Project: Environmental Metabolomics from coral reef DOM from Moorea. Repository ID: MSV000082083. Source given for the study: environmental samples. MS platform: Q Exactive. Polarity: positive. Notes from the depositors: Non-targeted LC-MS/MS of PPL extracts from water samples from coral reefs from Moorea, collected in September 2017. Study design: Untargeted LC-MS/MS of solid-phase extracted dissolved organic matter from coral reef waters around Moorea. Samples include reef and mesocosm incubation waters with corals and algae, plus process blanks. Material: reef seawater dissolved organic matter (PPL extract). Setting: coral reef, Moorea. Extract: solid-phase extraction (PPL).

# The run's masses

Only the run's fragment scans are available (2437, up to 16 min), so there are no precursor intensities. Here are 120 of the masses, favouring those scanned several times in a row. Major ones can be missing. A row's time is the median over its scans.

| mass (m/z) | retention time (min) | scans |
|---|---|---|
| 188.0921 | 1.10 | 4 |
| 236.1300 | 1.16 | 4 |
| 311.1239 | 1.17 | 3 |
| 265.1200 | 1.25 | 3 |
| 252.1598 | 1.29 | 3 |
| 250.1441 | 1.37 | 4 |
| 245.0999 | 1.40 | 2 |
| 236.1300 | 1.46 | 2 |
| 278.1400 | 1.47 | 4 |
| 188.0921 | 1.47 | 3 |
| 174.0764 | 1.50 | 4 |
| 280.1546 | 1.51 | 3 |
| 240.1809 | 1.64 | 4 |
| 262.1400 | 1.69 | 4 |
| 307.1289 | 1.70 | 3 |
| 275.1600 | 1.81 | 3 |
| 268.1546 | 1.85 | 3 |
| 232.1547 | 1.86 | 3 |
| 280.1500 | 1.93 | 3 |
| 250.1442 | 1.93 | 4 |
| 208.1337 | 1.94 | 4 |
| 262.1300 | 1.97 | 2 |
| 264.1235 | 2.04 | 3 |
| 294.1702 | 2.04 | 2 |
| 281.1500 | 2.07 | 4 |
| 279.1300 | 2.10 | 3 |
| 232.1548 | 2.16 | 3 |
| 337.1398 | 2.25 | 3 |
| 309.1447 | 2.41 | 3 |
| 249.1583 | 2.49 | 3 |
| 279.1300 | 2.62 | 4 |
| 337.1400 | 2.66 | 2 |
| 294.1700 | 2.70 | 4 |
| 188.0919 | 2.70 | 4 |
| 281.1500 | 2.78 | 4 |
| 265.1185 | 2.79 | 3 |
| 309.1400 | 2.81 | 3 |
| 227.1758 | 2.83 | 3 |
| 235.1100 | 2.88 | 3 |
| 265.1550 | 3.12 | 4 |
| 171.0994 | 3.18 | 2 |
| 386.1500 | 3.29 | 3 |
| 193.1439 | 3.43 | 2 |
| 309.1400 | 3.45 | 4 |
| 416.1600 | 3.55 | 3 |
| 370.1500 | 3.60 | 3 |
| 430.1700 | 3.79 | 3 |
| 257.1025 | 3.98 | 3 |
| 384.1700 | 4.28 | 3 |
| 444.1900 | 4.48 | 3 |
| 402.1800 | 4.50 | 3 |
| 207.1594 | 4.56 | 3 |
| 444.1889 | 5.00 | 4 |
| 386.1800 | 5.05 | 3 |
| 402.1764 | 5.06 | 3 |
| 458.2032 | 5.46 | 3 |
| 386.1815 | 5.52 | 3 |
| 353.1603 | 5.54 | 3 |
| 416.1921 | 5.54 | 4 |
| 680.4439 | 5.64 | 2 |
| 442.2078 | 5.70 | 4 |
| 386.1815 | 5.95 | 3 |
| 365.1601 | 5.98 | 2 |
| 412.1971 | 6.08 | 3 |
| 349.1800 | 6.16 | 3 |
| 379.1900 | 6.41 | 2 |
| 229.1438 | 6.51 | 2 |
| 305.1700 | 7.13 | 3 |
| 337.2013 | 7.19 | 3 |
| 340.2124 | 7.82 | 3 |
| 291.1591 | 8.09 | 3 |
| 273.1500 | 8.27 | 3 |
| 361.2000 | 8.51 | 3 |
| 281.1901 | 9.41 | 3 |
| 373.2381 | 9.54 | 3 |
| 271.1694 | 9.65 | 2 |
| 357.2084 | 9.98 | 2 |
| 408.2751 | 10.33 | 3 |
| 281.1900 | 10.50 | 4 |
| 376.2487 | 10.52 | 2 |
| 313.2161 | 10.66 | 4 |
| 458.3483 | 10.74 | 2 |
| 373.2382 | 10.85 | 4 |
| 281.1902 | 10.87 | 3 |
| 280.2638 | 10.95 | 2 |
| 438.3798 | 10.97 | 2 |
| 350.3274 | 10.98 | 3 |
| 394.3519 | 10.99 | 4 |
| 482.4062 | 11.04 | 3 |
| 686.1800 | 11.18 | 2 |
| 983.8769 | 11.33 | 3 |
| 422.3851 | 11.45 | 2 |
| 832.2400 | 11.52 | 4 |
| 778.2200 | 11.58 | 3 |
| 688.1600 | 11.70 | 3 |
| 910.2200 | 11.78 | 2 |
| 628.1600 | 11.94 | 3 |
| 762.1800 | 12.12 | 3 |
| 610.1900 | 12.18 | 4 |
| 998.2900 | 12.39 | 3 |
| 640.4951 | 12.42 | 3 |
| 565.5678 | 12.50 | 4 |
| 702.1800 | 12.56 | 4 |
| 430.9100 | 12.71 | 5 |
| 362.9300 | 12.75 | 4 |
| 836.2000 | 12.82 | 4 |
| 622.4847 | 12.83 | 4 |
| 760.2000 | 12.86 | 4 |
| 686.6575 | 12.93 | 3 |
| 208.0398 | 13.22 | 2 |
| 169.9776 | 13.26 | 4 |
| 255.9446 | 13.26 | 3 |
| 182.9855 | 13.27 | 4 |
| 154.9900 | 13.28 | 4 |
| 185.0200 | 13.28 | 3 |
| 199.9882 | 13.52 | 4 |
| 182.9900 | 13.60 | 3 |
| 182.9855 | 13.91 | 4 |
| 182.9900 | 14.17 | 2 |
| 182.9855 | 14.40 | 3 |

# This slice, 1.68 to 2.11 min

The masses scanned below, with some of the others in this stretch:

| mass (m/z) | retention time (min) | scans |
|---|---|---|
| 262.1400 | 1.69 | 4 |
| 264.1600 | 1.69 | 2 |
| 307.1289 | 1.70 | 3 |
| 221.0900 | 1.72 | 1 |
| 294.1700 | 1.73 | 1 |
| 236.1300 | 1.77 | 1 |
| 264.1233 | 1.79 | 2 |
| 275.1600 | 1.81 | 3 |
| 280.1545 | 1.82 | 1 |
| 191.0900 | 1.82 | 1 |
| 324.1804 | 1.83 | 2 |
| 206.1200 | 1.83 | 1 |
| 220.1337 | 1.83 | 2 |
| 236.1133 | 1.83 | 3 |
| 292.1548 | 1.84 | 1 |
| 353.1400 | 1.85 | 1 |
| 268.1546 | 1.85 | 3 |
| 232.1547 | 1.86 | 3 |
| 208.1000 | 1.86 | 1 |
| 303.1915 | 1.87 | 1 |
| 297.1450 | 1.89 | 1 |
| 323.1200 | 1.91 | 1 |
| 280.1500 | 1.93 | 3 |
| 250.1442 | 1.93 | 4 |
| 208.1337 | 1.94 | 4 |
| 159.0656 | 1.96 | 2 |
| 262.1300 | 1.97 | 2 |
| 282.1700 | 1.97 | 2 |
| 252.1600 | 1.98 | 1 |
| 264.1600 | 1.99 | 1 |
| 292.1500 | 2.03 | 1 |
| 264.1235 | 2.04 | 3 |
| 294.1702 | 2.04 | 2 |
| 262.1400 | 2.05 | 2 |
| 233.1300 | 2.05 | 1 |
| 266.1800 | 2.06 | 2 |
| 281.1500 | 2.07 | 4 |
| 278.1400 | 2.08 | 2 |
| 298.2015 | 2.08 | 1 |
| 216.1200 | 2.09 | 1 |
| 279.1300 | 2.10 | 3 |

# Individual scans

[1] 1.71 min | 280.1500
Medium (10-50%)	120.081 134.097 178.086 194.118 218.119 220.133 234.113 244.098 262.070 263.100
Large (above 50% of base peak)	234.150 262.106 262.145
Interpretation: Fragments with one fitting formula: 134.097 C9H12N+, 120.081 C8H10N+.

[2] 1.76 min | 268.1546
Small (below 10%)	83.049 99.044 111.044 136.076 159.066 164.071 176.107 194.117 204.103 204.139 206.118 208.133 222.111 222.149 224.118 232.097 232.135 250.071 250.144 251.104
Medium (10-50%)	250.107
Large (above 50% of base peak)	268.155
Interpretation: Ion formula C14H22NO4+; adduct and structure open.

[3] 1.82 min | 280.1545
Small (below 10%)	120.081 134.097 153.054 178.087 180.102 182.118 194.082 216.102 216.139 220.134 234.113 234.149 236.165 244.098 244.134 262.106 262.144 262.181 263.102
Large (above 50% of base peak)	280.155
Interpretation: Ion formula C15H22NO4+; adduct and structure open. Confidence 0.99.
Assigned peaks:
  280.155 C15H22NO4+ precursor
  262.144 C15H20NO3+ (loss of H2O)
  244.134 C15H18NO2+ (loss of 2 H2O)
  236.165 C14H22NO2+ (loss of CO2)
  234.149 C14H20NO2+ (loss of CH2O2)
  234.113 C13H16NO3+ (loss of C2H6O)
  220.134 C13H18NO2+ (loss of C2H4O2)
  216.139 C14H18NO+ (loss of CH2O2 + H2O)
  216.102 C13H14NO2+
  194.082 C10H12NO3+ (loss of C5H10O)
  182.118 C10H16NO2+ (loss of C5H6O2)
  180.102 C10H14NO2+ (loss of C5H8O2)
  178.087 C10H12NO2+ (loss of C5H10O2)
  153.054 C8H9O3+ (loss of C7H13NO)
  134.097 C9H12N+ (loss of C6H10O4)
  120.081 C8H10N+ (loss of C7H12O4)

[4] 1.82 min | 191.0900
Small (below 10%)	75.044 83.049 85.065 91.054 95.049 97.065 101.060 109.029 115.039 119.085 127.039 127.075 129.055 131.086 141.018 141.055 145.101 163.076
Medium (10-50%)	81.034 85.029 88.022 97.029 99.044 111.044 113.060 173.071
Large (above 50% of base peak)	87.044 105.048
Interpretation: Fragments with one fitting formula: 131.086 C10H11+, 113.060 C6H9O2+, 101.060 C5H9O2+, 99.044 C5H7O2+, 87.044 C4H7O2+, 85.065 C5H9O+, 85.029 C4H5O2+, 83.049 C5H7O+, 75.044 C3H7O2+.

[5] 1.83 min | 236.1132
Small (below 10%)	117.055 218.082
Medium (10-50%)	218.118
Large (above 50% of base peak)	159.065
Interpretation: Likely triacetin, CC(=O)OCC(COC(C)=O)OC(C)=O (C9H14O6, [M+NH4]+). Confidence 0.81.
Possible structures for C9H14O6 [M+NH4]+ (probability):
  triacetin, CC(=O)OCC(COC(C)=O)OC(C)=O, p=0.81
  1,1-diacetyloxypropan-2-yl acetate, CC(=O)OC(C)C(OC(C)=O)OC(C)=O, p=0.04
  something else, p=0.15
Assigned peaks:
  159.065 C7H11O4+ (loss of C2H7NO2)
  117.055 C5H9O3+ (loss of C4H9NO3)

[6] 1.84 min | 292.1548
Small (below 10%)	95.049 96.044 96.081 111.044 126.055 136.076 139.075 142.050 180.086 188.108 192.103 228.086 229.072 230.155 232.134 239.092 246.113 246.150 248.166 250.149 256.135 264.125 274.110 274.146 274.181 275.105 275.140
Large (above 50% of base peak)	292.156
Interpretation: Best ion formula, uncertain: C16H22NO4+.

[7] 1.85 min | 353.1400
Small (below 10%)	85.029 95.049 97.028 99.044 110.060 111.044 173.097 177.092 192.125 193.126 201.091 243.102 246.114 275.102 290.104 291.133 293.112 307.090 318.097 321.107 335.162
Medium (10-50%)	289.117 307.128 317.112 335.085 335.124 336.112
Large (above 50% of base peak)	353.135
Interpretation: Reads as metal adduct ion. Confidence 0.64.

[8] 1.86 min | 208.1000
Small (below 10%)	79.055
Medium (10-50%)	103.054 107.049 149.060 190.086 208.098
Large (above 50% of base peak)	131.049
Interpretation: C11H14NO3+; most likely C11H13NO3 as [M+H]+. No structure assigned. Confidence 0.72.
Assigned peaks:
  208.098 C11H14NO3+ precursor
  190.086 C11H12NO2+ (loss of H2O)
  149.060 C9H9O2+ (loss of C2H5NO)
  131.049 C9H7O+ (loss of C2H7NO2)
  107.049 C7H7O+ (loss of C4H7NO2)
  103.054 C8H7+ (loss of C3H7NO3)
  79.055 C6H7+ (loss of C5H7NO3)

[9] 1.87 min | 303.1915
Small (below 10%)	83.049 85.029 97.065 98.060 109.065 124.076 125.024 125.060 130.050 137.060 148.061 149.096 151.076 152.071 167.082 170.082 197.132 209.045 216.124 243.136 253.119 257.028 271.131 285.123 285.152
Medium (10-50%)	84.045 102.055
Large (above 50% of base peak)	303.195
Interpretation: Formula candidates: C14H27N2O5+ 0.73. Top candidate: [M+H]+ of C14H26N2O5. If C14H27N2O5+: fragments: 216.124 C10H18NO4+, 170.082 C8H12NO3+, 152.071 C8H10NO2+, 151.076 C9H11O2+, 149.096 C10H13O+, 148.061 C5H10NO4+, 137.060 C8H9O2+, 130.050 C5H8NO3+, 125.060 C7H9O2+, 125.024 C6H5O3+, 124.076 C7H10NO+, 109.065 C7H9O+, 102.055 C4H8NO2+, 98.060 C5H8NO+, 97.065 C6H9O+, 85.029 C4H5O2+, 84.045 C4H6NO+, 83.049 C5H7O+.

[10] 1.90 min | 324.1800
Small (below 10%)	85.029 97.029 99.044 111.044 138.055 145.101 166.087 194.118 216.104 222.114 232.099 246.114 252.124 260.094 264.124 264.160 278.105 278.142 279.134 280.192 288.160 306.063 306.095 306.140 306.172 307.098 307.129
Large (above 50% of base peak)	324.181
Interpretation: Fragments with one fitting formula: 166.087 C9H12NO2+, 138.055 C7H8NO2+, 111.044 C6H7O2+, 99.044 C5H7O2+, 97.029 C5H5O2+, 85.029 C4H5O2+.

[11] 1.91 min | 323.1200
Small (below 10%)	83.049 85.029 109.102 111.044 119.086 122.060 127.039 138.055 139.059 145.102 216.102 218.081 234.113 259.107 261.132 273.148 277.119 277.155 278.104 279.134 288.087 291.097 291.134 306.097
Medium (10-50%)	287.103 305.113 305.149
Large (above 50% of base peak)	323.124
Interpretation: Fragments with one fitting formula: 138.055 C7H8NO2+, 127.039 C6H7O3+, 122.060 C7H8NO+, 119.086 C9H11+, 111.044 C6H7O2+, 109.102 C8H13+, 85.029 C4H5O2+, 83.049 C5H7O+.

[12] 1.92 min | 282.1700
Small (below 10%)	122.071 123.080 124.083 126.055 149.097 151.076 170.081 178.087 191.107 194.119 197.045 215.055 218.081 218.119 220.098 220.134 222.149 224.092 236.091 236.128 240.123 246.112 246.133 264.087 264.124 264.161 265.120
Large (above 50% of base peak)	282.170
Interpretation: C15H24NO4+; most likely C15H23NO4 as [M+H]+. No structure assigned. Confidence 0.88.
Assigned peaks:
  282.170 C15H24NO4+ precursor
  240.123 C12H18NO4+ (loss of C3H6)
  236.128 C13H18NO3+ (loss of C2H6O)
  224.092 C11H14NO4+ (loss of C4H10)
  222.149 C13H20NO2+ (loss of C2H4O2)
  220.134 C13H18NO2+ (loss of C2H6O2)
  220.098 C12H14NO3+
  194.119 C11H16NO2+ (loss of C4H8O2)
  191.107 C12H15O2+ (loss of C3H9NO2)
  178.087 C10H12NO2+ (loss of C5H12O2)
  170.081 C8H12NO3+ (loss of C7H12O)
  151.076 C9H11O2+ (loss of C6H13NO2)
  149.097 C10H13O+ (loss of C5H11NO3)
  126.055 C6H8NO2+ (loss of C9H16O2)
  123.080 C8H11O+ (loss of C7H13NO3)

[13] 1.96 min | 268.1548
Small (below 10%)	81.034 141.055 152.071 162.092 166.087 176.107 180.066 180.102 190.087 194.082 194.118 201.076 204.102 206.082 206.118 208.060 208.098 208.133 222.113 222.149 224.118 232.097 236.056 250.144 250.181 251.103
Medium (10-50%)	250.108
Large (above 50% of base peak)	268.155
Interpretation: Ion formula C14H22NO4+; adduct and structure open.

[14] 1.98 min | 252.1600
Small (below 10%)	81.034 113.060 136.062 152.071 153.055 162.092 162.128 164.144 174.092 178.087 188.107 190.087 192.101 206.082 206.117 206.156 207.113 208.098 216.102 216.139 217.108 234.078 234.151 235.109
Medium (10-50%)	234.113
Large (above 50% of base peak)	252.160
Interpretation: Best ion formula, uncertain: C14H22NO3+.

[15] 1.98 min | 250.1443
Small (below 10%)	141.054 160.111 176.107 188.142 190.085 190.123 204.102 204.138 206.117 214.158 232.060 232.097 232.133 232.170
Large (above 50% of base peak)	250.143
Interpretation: Ion formula C14H20NO3+; adduct and structure open. Confidence 1.00.
Assigned peaks:
  250.143 C14H20NO3+ precursor
  232.133 C14H18NO2+ (loss of H2O)
  206.117 C12H16NO2+ (loss of C2H4O)
  204.138 C13H18NO+ (loss of CH2O2)
  204.102 C12H14NO2+ (loss of C2H6O)
  190.123 C12H16NO+ (loss of C2H4O2)
  176.107 C11H14NO+ (loss of C3H6O2)
  160.111 C11H14N+ (loss of C3H6O3)
  141.054 C7H9O3+ (loss of C7H11N)

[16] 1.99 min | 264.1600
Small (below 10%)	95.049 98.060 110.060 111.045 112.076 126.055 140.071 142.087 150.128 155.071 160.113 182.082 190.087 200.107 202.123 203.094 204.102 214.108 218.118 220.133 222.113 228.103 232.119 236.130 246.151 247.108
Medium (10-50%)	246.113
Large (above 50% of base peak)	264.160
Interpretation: Elutes with scan 12, and the two masses fit one molecule, C15H23NO4, as [M+H]+ there and [M+H-H2O]+ here. The ion is then C15H22NO3+.

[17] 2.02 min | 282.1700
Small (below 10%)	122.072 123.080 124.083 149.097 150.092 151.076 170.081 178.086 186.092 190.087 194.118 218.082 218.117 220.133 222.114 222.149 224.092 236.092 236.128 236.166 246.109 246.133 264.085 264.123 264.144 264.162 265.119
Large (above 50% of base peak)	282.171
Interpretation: C15H24NO4+; most likely C15H23NO4 as [M+H]+. No structure assigned. Confidence 0.87.
Assigned peaks:
  282.171 C15H24NO4+ precursor
  236.166 C14H22NO2+ (loss of CH2O2)
  236.128 C13H18NO3+ (loss of C2H6O)
  224.092 C11H14NO4+ (loss of C4H10)
  222.149 C13H20NO2+ (loss of C2H4O2)
  222.114 C12H16NO3+ (loss of C3H8O)
  220.133 C13H18NO2+ (loss of C2H6O2)
  218.117 C13H16NO2+
  194.118 C11H16NO2+ (loss of C4H8O2)
  186.092 C12H12NO+
  178.086 C10H12NO2+ (loss of C5H12O2)
  170.081 C8H12NO3+ (loss of C7H12O)
  151.076 C9H11O2+ (loss of C6H13NO2)
  150.092 C9H12NO+ (loss of C6H12O3)
  149.097 C10H13O+ (loss of C5H11NO3)
  123.080 C8H11O+ (loss of C7H13NO3)

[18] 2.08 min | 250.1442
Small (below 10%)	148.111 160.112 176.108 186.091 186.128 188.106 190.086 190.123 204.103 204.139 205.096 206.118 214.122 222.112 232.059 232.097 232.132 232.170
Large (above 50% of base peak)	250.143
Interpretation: Ion formula C14H20NO3+; adduct and structure open. A better scan would help confirm this. Confidence 0.97.
Assigned peaks:
  250.143 C14H20NO3+ precursor
  222.112 C12H16NO3+ (loss of C2H4)
  206.118 C12H16NO2+ (loss of C2H4O)
  204.139 C13H18NO+ (loss of CH2O2)
  204.103 C12H14NO2+ (loss of C2H6O)
  190.123 C12H16NO+ (loss of C2H4O2)
  190.086 C11H12NO2+ (loss of C3H8O)
  186.128 C13H16N+ (loss of CH2O2 + H2O)
  186.091 C12H12NO+
  176.108 C11H14NO+ (loss of C3H6O2)
  160.112 C11H14N+ (loss of C3H6O3)
  148.111 C10H14N+ (loss of C4H6O3)

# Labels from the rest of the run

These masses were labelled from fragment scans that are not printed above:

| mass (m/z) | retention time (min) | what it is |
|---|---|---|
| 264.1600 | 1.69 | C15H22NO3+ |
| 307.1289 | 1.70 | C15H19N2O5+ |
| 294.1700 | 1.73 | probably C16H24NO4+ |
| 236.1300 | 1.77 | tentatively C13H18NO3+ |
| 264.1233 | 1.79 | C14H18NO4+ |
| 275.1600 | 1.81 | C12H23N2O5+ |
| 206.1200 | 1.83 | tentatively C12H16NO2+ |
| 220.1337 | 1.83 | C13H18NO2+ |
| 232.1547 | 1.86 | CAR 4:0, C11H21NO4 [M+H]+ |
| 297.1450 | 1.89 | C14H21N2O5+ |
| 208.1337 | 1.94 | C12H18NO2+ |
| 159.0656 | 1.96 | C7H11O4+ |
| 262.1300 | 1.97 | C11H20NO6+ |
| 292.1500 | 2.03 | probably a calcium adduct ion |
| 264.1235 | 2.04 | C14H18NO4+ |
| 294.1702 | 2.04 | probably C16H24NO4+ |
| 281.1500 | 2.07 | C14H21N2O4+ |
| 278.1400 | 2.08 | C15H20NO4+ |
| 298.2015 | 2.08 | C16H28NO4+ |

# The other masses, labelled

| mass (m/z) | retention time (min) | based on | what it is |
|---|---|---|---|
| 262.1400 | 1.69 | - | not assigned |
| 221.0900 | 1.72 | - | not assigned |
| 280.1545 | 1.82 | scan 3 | C15H22NO4+ |
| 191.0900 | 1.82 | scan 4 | not assigned |
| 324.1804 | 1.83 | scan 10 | not assigned |
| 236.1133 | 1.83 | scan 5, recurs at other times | likely triacetin, C9H14O6 [M+NH4]+ (perhaps background, or a peak's tail) |
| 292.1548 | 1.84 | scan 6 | tentatively C16H22NO4+ |
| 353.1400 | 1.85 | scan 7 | probably a metal adduct ion |
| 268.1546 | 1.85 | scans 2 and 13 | probably C14H22NO4+ |
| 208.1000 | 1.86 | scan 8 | probably C11H13NO3 [M+H]+ |
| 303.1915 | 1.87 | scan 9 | not assigned |
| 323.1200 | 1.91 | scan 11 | not assigned |
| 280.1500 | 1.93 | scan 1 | not assigned |
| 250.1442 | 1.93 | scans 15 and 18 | C14H20NO3+ |
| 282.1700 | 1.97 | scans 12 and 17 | probably C15H23NO4 [M+H]+ |
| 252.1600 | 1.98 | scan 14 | tentatively C14H22NO3+ |
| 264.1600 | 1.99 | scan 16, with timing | probably [M+H-H2O]+ of the molecule that gives 282.1700 (C15H23NO4) |
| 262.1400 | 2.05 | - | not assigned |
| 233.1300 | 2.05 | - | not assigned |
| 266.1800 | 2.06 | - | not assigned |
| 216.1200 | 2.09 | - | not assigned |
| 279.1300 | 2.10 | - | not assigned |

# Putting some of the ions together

- At 1.97 min, 2 masses probably come from one molecule, C15H23NO4: 282.1700 [M+H]+ and 264.1600 [M+H-H2O]+.